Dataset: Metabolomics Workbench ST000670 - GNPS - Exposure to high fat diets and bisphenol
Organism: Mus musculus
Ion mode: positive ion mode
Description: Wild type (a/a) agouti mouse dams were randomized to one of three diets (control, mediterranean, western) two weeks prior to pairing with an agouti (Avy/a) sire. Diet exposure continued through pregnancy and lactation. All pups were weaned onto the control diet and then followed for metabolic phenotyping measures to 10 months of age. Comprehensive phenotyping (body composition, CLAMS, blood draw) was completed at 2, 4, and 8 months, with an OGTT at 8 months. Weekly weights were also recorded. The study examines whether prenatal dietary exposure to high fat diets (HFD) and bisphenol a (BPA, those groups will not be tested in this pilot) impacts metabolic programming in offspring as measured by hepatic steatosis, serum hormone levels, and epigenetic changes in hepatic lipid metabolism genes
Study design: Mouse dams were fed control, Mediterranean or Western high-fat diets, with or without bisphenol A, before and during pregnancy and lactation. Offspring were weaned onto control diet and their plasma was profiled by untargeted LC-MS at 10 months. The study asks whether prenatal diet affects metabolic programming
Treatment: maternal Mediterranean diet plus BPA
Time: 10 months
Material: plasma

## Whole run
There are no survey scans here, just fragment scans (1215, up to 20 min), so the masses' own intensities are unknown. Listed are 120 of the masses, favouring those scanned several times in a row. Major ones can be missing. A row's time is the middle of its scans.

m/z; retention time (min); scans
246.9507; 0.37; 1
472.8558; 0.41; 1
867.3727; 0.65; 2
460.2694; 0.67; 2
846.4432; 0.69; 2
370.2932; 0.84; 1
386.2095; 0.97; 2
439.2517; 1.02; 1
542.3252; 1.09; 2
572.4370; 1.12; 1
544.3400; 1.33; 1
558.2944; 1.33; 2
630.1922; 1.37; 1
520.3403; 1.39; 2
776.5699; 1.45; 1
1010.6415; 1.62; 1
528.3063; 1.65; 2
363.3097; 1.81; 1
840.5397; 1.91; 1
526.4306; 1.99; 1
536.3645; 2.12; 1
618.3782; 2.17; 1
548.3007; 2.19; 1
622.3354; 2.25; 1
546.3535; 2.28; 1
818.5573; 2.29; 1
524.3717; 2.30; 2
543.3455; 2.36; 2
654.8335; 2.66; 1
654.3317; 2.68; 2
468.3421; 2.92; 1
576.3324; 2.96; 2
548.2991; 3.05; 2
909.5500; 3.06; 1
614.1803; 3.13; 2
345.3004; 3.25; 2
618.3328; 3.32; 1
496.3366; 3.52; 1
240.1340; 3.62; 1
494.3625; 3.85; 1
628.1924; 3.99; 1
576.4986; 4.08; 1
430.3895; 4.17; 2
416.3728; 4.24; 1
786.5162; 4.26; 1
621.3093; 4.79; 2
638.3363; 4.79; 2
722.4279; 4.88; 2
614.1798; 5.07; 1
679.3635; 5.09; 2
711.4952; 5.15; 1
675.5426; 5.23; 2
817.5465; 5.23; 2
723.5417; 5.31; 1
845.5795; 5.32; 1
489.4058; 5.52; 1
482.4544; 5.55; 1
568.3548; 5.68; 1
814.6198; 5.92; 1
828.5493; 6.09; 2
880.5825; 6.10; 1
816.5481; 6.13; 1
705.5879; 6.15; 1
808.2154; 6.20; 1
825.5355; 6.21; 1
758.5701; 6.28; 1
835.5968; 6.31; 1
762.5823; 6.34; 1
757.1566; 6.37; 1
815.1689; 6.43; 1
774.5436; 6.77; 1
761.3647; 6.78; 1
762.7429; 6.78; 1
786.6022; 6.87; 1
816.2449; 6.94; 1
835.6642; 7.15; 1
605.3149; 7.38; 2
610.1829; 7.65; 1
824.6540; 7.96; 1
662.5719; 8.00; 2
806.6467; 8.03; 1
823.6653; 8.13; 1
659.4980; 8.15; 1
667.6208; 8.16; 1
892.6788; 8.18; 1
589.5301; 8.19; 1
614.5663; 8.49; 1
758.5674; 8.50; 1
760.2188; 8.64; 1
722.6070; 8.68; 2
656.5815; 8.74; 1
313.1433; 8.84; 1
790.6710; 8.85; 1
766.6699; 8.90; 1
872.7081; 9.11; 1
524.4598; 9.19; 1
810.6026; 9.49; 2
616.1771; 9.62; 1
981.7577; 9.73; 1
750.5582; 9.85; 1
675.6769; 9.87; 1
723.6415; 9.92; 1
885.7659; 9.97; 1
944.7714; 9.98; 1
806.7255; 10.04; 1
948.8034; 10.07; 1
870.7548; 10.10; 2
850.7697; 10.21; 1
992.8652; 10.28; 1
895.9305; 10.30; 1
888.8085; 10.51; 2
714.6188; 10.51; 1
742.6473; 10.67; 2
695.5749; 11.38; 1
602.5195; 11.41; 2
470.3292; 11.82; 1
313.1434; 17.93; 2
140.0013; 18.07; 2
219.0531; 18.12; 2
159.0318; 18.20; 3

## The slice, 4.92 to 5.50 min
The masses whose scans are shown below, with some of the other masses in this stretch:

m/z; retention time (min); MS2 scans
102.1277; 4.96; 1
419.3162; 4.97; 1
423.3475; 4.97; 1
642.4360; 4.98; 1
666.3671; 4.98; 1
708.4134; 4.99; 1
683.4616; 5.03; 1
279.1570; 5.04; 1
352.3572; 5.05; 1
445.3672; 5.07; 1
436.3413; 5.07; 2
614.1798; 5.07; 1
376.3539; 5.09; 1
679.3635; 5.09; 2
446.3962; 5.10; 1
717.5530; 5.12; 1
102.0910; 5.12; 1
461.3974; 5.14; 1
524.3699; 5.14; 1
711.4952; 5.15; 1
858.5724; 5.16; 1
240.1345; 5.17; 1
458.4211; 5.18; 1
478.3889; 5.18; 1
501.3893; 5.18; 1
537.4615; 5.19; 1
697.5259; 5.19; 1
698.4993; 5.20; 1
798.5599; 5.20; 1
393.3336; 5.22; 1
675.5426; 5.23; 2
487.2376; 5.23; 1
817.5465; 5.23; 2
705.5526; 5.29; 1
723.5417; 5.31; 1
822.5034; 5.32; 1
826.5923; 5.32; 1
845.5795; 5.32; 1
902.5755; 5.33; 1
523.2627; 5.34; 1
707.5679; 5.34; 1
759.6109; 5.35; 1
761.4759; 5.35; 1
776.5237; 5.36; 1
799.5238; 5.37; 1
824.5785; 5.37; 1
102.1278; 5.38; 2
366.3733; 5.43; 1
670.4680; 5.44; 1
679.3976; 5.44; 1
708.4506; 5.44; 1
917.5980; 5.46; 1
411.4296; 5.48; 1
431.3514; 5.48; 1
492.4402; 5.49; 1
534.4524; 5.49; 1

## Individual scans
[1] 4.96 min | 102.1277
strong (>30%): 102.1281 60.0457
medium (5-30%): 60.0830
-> Ion formula probably C6H16N+.

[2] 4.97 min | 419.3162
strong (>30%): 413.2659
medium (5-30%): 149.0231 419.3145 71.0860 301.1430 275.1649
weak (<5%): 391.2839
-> The ion is C26H43O4+. Much of the strong signal is not assigned to this ion.

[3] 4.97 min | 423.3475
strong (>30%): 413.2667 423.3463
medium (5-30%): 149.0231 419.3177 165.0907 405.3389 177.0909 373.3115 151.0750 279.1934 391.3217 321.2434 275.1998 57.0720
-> Losses from the precursor: H2O to 405.3389, CH4O to 391.3217.

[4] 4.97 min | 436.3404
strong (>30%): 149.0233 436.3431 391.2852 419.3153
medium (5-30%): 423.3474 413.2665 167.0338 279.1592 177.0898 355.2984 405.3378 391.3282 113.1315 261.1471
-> [M+NH4]+ of C26H42O4; a weak lead is Diisononyl phthalate, CC(C)CCCCCCOC(=O)c1ccccc1C(=O)OCCCCCCC(C)C or something close to it. Class: Benzene and substituted derivatives.
Candidates for C26H42O4 [M+NH4]+, with the chance of each: Diisononyl phthalate, CC(C)CCCCCCOC(=O)c1ccccc1C(=O)OCCCCCCC(C)C, p=28%; Dinonyl phthalate, CCCCCCCCCOC(=O)c1ccccc1C(=O)OCCCCCCCCC, p=11%; Octyl decyl phthalate, CCCCCCCCCCOC(=O)c1ccccc1C(=O)OCCCCCCCC, p=8%; 2-octadecoxycarbonylbenzoic acid, CCCCCCCCCCCCCCCCCCOC(=O)c1ccccc1C(=O)O, p=8%; not listed, p=45%
Annotated peaks: 113.1315 C8H17+; 149.0233 C8H5O3+; 167.0338 C8H7O4+; 279.1592 C16H23O4+; 355.2984 C25H39O+; 391.2852 C24H39O4+; 419.3153 C26H43O4+; 436.3431 C26H46NO4+ precursor

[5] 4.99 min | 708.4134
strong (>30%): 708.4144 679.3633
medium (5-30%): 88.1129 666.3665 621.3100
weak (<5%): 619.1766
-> Losses from the precursor: C3H6 to 666.3665. By mass alone: 88.1129 C5H14N+.

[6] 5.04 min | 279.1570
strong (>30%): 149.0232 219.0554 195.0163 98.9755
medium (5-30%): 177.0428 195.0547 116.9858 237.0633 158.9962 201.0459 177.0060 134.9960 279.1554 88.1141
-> C16H23O4+; most likely C16H22O4 as [M+H]+. No structure assigned. Much of the strong signal is not assigned to this ion.

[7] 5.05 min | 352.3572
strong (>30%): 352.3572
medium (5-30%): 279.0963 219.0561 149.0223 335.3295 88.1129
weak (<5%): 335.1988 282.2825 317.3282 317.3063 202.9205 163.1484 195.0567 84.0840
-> Ion formula probably C23H46NO+. This scan alone may not settle the call.

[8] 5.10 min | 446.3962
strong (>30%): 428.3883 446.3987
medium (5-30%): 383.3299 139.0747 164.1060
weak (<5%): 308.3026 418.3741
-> Ion formula probably C29H52NO2+.
Candidates for C29H51NO2 [M+H]+, with the chance of each: Cc1c(C)c2c(c(C)c1NO)CCC(C)(CCCC(C)CCCC(C)CCCC(C)C)O2, p=10%; Cc1c(N)c(C)c2c(c1CO)OC(C)(CCCC(C)CCCC(C)CCCC(C)C)CC2 (in silico), p=4%; not listed, p=86%
Annotated peaks: 139.0747 C8H11O2+; 164.1060 C10H14NO+; 383.3299 C27H43O+; 428.3883 C29H50NO+; 446.3987 C29H52NO2+ precursor

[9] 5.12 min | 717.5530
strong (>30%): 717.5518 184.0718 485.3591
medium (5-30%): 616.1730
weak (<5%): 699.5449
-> C39H78N2O7P+; most likely C39H77N2O7P as [M+H]+. No structure assigned.

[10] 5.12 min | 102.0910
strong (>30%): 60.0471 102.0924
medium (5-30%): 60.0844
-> Ion formula probably C5H12NO+.

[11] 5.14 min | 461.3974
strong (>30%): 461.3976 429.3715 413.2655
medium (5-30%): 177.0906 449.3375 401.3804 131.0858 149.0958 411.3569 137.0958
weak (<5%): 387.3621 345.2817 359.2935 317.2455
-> Ion formula probably C30H53O3+. This scan alone may not settle the call.
Candidates for C30H52O3 [M+H]+, with the chance of each: COC(C)(CCCC(C)CCCC(C)CCCC(C)C)CCC1=C(C)C(=O)C(C)=C(C)C1=O, p=7%; Schleicherastatin 1, CCC(CC(O)C(C)C1CCC2C3C(OC)C=C4CC(O)CCC4(C)C3CCC12C)C(C)C, p=6%; COCc1c(C)c(C)c(O)c2c1OC(C)(CCCC(C)CCCC(C)CCCC(C)C)CC2, p=5%; not listed, p=82%
Annotated peaks: 131.0858 C10H11+; 137.0958 C9H13O+; 149.0958 C10H13O+; 177.0906 C11H13O2+; 345.2817 C23H37O2+; 359.2935 C24H39O2+; 387.3621 C27H47O+; 401.3804 C28H49O+; 429.3715 C29H49O2+; 461.3976 C30H53O3+ precursor

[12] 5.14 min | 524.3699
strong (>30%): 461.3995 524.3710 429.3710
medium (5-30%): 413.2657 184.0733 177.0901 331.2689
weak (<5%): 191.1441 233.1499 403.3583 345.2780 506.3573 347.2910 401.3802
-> The ion is C26H55NO7P+.

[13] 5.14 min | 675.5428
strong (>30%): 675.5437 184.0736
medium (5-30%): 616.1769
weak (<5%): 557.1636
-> Lipid: SM 32:1;O2 (C37H75N2O6P, [M+H]+).
Annotated peaks: 184.0736 C5H15NO4P+; 675.5437 C37H76N2O6P+ precursor

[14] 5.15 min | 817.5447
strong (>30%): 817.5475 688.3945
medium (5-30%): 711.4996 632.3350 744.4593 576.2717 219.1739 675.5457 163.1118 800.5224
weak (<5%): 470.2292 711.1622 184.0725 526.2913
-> Ion formula probably C48H73N4O7+. This scan alone may not settle the call.
Annotated peaks: 163.1118 C11H15O+; 219.1739 C15H23O+; 470.2292 C25H32N3O6+; 526.2913 C29H40N3O6+; 576.2717 C32H38N3O7+; 632.3350 C36H46N3O7+; 688.3945 C40H54N3O7+; 744.4593 C44H62N3O7+; 800.5224 C48H70N3O7+; 817.5475 C48H73N4O7+ precursor

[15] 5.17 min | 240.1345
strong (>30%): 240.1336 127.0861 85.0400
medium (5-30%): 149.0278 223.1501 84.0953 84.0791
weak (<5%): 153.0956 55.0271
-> Formula candidates: C11H18N3O3+ 0.81. The first would be C11H17N3O3 as [M+H]+. Assuming C11H18N3O3+: assigned product ions: 127.0861 C6H11N2O+, 85.0400 C3H5N2O+.

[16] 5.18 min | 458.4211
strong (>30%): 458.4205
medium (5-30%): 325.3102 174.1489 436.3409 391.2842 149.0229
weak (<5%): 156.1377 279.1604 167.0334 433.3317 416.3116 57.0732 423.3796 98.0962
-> C27H56NO4+; most likely C27H55NO4 as [M+H]+. No structure assigned.
Annotated peaks: 156.1377 C9H18NO+; 174.1489 C9H20NO2+; 325.3102 C21H41O2+; 458.4205 C27H56NO4+ precursor

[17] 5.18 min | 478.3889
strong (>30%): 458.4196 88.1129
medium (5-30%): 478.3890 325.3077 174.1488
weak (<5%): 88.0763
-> Ion formula probably C29H52NO4+. This scan alone may not settle the call. Much of the strong signal is not assigned to this ion.

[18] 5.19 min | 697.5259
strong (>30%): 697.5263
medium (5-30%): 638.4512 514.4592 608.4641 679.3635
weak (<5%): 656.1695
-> Elutes with scan 13, and the two masses fit one molecule, C37H75N2O6P, as [M+H]+ there and [M+Na]+ here. That would make the ion C37H75N2NaO6P+.
Annotated peaks: 638.4512 C34H66NNaO6P+; 697.5263 C37H75N2NaO6P+ precursor

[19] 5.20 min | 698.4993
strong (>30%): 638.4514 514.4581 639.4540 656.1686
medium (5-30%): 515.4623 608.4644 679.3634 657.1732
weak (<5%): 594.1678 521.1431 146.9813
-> Formula candidates: C42H68NO7+ 0.34.

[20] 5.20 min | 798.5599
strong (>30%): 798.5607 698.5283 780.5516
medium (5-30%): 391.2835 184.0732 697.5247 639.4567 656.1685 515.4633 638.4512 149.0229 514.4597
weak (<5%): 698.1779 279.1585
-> Probably PC 36:4;O, C44H80NO9P, as [M+H]+. This scan alone may not settle the call.
Annotated peaks: 149.0229 C8H5O3+; 184.0732 C5H15NO4P+; 279.1585 C16H23O4+; 391.2835 C24H39O4+; 639.4567 C33H68O9P+; 698.5283 C43H73NO4P+; 780.5516 C44H79NO8P+; 798.5607 C44H81NO9P+ precursor

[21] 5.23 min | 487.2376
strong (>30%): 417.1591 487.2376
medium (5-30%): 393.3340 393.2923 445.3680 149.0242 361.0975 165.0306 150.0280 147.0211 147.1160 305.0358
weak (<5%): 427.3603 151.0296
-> C24H41O6P2+; most likely C24H40O6P2 as [M+H]+. No structure assigned.
Candidates for C24H40O6P2 [M+H]+, with the chance of each: CC(C)(C)COP1OCC2(CO1)COP(Oc1ccc(C(C)(C)C)cc1C(C)(C)C)OC2 (in silico), p=20%; not listed, p=80%
Annotated peaks: 147.0211 C5H8O3P+; 147.1160 C11H15+; 149.0242 C8H5O3+; 305.0358 C11H15O6P2+; 361.0975 C15H23O6P2+; 417.1591 C19H31O6P2+; 487.2376 C24H41O6P2+ precursor

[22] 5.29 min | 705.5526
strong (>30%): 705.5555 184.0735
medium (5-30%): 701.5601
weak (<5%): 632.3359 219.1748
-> C38H78N2O7P+; most likely C38H77N2O7P as [M+H]+. No structure assigned.
Annotated peaks: 184.0735 C5H15NO4P+; 705.5555 C38H78N2O7P+ precursor

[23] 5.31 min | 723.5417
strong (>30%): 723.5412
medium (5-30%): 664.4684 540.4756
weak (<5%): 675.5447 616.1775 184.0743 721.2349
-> Tentatively the lipid SM 34:2;O2 (C39H77N2O6P, [M+Na]+).
Annotated peaks: 664.4684 C36H68NNaO6P+; 723.5412 C39H77N2NaO6P+ precursor

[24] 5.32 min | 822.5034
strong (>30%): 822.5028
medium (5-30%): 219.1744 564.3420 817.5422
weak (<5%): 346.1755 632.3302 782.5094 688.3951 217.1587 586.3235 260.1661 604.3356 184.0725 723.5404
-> Ion formula probably C48H69N3NaO7+.
Candidates for C48H69N3O7 [M+Na]+, with the chance of each: CC(C)(C)c1cc(Cn2c(=O)n(Cc3cc(C(C)(C)C)c(O)c(C(C)(C)C)c3)c(=O)n(C(O)c3cc(C(C)(C)C)c(O)c(C(C)(C)C)c3)c2=O)cc(C(C)(C)C)c1O (in silico), p=5%; CC(C)(C)c1cc(Cn2c(=O)n(Cc3cc(C(C)(C)C)c(O)c(C(C)(C)C)c3)c(=O)n(Cc3cc(C(C)(C)C)c(O)c(C(C)(C)CO)c3)c2=O)cc(C(C)(C)C)c1O (in silico), p=5%; CC(C)(C)c1cc(Cn2c(=O)n(Cc3cc(C(C)(C)C)c(O)c(C(C)(C)C)c3)c(=O)n(Cc3cc(C(C)(C)C)c(O)c(C(C)(C)C)c3O)c2=O)cc(C(C)(C)C)c1O (in silico), p=3%; not listed, p=87%
Annotated peaks: 217.1587 C15H21O+; 219.1744 C15H23O+; 260.1661 C16H22NO2+; 586.3235 C33H45N3NaO5+; 822.5028 C48H69N3NaO7+ precursor

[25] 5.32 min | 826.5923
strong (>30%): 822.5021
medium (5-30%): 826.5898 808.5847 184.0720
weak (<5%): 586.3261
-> Ion formula probably C46H85NO9P+. This scan alone may not settle the call. Much of the strong signal is not assigned to this ion.

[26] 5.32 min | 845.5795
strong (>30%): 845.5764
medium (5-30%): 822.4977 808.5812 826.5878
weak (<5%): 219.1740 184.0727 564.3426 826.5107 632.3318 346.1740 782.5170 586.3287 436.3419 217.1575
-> Ion formula probably C48H82N2O8P+. This scan alone may not settle the call.

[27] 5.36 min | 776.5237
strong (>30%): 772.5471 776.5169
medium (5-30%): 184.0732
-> Ion formula probably C44H75NO8P+. This scan alone may not settle the call.

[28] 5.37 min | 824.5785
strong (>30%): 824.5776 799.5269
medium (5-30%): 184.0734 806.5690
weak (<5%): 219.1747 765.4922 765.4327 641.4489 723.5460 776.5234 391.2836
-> Ion formula probably C46H83NO9P+. This scan alone may not settle the call.

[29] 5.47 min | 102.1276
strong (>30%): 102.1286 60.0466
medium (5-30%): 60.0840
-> Ion formula probably C6H16N+.

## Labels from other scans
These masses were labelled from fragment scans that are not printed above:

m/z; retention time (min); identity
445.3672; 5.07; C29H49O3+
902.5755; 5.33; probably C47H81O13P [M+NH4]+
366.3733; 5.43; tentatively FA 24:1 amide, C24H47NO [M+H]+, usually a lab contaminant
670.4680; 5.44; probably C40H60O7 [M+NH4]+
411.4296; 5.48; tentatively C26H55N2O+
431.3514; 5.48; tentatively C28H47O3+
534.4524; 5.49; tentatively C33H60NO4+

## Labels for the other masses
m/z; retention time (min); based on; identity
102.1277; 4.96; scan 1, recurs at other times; tentatively C6H16N+ (perhaps background, or a peak's tail)
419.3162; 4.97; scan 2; probably C26H43O4+ (the spectrum may be mixed)
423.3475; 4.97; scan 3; not assigned
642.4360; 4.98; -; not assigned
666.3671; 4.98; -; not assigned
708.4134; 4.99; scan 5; not assigned
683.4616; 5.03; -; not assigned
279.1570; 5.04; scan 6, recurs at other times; probably C16H22O4 [M+H]+ (the spectrum may be mixed) (perhaps background, or a peak's tail)
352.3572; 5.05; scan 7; tentatively C23H46NO+
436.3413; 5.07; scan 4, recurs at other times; tentatively Diisononyl phthalate or an isomer, C26H42O4 [M+NH4]+, usually a lab contaminant (perhaps background, or a peak's tail)
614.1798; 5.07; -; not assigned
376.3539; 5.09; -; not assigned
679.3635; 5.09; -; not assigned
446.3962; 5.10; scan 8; tentatively C29H52NO2+
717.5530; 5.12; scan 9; probably C39H77N2O7P [M+H]+
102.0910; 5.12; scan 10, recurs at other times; tentatively C5H12NO+ (perhaps background, or a peak's tail)
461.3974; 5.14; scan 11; tentatively C30H53O3+
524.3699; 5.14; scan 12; probably C26H55NO7P+
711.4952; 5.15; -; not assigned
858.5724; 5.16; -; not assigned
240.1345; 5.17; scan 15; not assigned
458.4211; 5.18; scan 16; probably C27H55NO4 [M+H]+
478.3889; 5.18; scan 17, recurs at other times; tentatively C29H52NO4+ (the spectrum may be mixed) (perhaps background, or a peak's tail)
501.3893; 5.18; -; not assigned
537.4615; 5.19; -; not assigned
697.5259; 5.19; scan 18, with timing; probably [M+Na]+ of the molecule that gives 675.5426 (SM 32:1;O2)
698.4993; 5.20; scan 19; not assigned
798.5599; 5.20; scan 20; likely PC 36:4;O, C44H80NO9P [M+H]+
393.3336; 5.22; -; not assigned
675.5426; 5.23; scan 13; SM 32:1;O2, C37H75N2O6P [M+H]+
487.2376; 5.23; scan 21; probably C24H40O6P2 [M+H]+
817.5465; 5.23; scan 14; tentatively C48H73N4O7+
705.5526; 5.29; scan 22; probably C38H77N2O7P [M+H]+
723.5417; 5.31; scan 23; tentatively SM 34:2;O2, C39H77N2O6P [M+Na]+
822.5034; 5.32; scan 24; tentatively C48H69N3NaO7+
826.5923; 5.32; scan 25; tentatively C46H85NO9P+ (the spectrum may be mixed)
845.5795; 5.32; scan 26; tentatively C48H82N2O8P+
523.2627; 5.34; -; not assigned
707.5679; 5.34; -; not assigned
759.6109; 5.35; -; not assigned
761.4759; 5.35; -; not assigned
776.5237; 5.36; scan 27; tentatively C44H75NO8P+
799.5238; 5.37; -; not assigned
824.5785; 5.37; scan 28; tentatively C46H83NO9P+
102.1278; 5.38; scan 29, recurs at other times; tentatively C6H16N+ (perhaps background, or a peak's tail)
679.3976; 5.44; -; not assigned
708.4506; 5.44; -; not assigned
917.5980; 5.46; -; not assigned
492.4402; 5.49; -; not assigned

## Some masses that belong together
- At 5.23 min, 2 masses probably come from one molecule, SM 32:1;O2 (C37H75N2O6P): 675.5426 [M+H]+ and 697.5259 [M+Na]+.